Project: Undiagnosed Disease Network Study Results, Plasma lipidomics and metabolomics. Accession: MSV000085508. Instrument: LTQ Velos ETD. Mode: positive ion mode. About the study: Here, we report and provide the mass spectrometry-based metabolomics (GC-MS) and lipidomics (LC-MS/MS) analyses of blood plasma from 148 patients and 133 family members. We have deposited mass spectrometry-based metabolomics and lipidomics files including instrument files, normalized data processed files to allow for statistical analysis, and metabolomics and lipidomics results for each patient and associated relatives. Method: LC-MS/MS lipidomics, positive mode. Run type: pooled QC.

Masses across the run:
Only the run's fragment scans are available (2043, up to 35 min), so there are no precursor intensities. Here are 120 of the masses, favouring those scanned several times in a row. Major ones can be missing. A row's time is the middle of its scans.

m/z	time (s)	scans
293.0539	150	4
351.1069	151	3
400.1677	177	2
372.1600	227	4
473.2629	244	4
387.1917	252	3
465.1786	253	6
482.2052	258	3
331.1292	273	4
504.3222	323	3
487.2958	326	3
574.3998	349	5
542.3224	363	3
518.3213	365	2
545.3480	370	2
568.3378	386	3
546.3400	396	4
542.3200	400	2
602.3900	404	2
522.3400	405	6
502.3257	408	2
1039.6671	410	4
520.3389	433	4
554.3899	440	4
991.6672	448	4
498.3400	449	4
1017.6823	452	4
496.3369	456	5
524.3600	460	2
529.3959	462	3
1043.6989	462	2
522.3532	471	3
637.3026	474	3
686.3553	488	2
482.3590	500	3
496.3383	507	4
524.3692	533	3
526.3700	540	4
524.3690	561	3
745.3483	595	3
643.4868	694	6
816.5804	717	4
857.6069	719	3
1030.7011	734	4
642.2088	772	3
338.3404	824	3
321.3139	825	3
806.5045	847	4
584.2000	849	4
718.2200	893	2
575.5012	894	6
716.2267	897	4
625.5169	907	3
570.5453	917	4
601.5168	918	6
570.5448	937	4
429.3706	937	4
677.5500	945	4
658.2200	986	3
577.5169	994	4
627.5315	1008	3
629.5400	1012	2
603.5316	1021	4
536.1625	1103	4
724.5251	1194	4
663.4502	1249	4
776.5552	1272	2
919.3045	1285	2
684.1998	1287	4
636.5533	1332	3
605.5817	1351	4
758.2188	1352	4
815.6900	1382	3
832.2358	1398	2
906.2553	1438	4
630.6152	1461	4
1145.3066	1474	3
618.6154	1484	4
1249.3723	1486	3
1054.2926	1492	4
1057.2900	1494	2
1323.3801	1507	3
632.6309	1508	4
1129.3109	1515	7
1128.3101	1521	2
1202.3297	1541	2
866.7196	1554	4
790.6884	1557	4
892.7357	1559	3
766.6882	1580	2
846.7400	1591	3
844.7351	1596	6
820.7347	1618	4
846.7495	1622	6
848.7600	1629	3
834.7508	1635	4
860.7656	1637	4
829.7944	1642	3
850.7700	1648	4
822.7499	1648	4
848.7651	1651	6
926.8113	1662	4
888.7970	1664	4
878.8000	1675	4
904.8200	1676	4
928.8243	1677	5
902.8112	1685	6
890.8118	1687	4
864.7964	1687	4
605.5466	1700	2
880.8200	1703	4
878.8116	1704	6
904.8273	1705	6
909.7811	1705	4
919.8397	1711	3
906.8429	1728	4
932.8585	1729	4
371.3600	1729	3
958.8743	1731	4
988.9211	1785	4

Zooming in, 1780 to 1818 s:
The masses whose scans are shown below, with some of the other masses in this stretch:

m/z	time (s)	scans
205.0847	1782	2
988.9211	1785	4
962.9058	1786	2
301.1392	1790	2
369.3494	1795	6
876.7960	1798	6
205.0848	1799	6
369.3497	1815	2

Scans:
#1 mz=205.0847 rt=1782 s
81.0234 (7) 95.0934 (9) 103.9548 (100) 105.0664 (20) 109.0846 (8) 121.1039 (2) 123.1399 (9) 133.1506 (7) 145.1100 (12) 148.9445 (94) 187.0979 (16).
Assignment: Ion formula C12H13O3+; adduct and structure open. A better scan would help confirm this. Much of the strong signal is not assigned to this ion.

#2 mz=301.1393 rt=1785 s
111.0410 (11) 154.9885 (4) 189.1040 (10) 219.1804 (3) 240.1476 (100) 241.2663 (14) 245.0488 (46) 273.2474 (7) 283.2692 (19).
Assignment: Ion C16H22NaO4+, likely [M+Na]+ of C16H22O4; structure open.
Ranked candidates for C16H22O4 [M+Na]+:
Dibutyl phthalate, CCCCOC(=O)c1ccccc1C(=O)OCCCC: 0.18
not listed: 0.82
Annotated peaks:
111.0410 C4H8NaO2+
240.1476 C15H21NaO+•

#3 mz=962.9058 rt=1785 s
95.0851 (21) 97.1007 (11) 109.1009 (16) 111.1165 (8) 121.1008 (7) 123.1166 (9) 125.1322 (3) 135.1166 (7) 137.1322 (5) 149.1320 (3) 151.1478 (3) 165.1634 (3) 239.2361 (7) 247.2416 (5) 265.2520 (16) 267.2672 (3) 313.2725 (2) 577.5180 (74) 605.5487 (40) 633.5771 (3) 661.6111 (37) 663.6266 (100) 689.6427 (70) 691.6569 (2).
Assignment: triacylglycerol; TG 58:1; C61H116O6; [M+NH4]+.
Annotated peaks:
95.0851 C7H11+
97.1007 C7H13+
109.1009 C8H13+
111.1165 C8H15+
121.1008 C9H13+
123.1166 C9H15+
135.1166 C10H15+
137.1322 C10H17+
239.2361 C16H31O+
247.2416 C18H31+
265.2520 C18H33O+
577.5180 C37H69O4+
605.5487 C39H73O4+
661.6111 C43H81O4+
663.6266 C43H83O4+
689.6427 C45H85O4+

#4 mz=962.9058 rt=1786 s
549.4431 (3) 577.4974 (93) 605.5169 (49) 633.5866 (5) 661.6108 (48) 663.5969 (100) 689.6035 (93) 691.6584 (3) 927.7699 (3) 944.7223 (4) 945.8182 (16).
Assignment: Best ion formula, uncertain: C61H120NO6+. A better scan would help confirm this. Much of the strong signal is not assigned to this ion.

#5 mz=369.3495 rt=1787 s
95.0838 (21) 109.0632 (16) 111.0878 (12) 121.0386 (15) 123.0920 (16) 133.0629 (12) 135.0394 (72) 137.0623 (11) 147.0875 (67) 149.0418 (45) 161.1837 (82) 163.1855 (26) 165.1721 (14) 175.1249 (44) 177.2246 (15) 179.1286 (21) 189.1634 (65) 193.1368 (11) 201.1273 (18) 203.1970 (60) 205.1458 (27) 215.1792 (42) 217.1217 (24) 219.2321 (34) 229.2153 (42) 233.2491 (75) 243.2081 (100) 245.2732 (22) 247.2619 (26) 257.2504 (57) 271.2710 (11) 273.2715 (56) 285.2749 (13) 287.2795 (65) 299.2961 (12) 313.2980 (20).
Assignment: Best ion formula, uncertain: C27H45+. A better scan would help confirm this. Much of the strong signal is not assigned to this ion.

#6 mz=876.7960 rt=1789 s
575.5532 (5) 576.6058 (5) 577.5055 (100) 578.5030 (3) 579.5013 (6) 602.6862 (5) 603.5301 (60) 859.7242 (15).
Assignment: Ion formula C55H106NO6+; adduct and structure open. A better scan would help confirm this.
Annotated peaks:
576.6058 C39H78NO+
577.5055 C36H67NO4+•
603.5301 C39H71O4+

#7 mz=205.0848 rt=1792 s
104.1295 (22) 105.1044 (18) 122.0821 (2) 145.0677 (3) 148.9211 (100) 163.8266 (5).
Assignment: Best ion formula, uncertain: C12H13O3+. A better scan would help confirm this. Much of the strong signal is not assigned to this ion.

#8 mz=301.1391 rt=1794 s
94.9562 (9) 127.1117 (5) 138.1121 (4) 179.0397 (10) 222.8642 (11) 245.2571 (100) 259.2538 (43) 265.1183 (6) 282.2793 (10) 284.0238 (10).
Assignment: Best ion formula, uncertain: C16H22NaO4+. A better scan would help confirm this.

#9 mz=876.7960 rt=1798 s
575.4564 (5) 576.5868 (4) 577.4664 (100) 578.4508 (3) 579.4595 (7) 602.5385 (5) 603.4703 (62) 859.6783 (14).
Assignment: Best ion formula, uncertain: C55H106NO6+. A better scan would help confirm this.
Annotated peaks:
577.4664 C35H63NO5+•
579.4595 C35H63O6+

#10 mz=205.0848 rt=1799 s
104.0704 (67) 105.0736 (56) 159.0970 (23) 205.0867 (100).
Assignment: Best ion formula, uncertain: C12H13O3+. A better scan would help confirm this.

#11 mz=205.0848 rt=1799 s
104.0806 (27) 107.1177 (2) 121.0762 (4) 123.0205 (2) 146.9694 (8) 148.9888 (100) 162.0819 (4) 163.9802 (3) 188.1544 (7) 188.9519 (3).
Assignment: Best ion formula, uncertain: C12H13O3+. A better scan would help confirm this. Much of the strong signal is not assigned to this ion.

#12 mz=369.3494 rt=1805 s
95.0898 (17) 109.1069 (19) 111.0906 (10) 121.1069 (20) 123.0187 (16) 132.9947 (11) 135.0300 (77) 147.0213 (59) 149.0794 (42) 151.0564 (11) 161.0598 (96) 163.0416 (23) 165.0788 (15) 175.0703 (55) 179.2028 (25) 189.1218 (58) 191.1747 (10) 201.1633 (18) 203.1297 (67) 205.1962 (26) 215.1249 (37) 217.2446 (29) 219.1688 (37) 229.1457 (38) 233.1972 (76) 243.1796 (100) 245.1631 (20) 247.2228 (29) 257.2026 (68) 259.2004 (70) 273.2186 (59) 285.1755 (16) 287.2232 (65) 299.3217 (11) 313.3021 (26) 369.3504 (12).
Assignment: Ion formula C27H45+; adduct and structure open. A better scan would help confirm this. Much of the strong signal is not assigned to this ion.

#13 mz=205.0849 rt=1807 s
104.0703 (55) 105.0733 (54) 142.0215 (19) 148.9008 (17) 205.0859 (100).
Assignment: Best ion formula, uncertain: C12H13O3+. A better scan would help confirm this.

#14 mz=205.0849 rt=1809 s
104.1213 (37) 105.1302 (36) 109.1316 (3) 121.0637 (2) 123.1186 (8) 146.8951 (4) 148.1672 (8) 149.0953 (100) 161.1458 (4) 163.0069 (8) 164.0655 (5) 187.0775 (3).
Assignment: Best ion formula, uncertain: C12H13O3+.
Ranked candidates for C12H12O3 [M+H]+:
3-methyl-5-propyl-1-benzofuran-4,7-dione, CCCC1=CC(=O)c2occ(C)c2C1=O: 0.18
4-ethyl-7-methoxycoumarin, CCc1cc(=O)oc2cc(OC)ccc12: 0.17
Cc1c2c(c(C=O)c3c1CCO3)OCC2: 0.04
not listed: 0.61
Annotated peaks:
149.0953 C10H13O+ (C2O2 lost)

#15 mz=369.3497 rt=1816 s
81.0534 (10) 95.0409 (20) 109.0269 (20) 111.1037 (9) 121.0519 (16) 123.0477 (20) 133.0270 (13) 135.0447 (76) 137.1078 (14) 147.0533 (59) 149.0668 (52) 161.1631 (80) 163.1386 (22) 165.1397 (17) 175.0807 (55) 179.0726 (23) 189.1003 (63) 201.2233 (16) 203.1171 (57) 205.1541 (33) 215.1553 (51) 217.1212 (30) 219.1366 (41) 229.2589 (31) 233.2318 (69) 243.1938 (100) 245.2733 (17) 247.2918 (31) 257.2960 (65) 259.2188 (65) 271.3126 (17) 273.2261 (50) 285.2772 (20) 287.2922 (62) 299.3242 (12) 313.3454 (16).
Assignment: Ion formula C27H45+; adduct and structure open. A better scan would help confirm this. Much of the strong signal is not assigned to this ion.

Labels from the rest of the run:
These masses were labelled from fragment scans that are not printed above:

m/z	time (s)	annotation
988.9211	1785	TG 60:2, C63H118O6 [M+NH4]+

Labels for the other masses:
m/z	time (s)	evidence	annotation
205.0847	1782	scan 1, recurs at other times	probably C12H13O3+ (the spectrum may be mixed) (perhaps background, or a peak's tail)
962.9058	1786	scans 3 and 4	TG 58:1, C61H116O6 [M+NH4]+
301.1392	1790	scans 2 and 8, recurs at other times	probably C16H22O4 [M+Na]+ (perhaps background, or a peak's tail)
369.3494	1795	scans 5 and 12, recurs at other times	tentatively C27H45+ (the spectrum may be mixed) (perhaps background, or a peak's tail)
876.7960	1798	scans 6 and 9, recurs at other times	probably C55H106NO6+ (perhaps background, or a peak's tail)
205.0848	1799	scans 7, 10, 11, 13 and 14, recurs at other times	tentatively C12H13O3+ (the spectrum may be mixed) (perhaps background, or a peak's tail)
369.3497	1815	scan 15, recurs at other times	probably C27H45+ (the spectrum may be mixed) (perhaps background, or a peak's tail)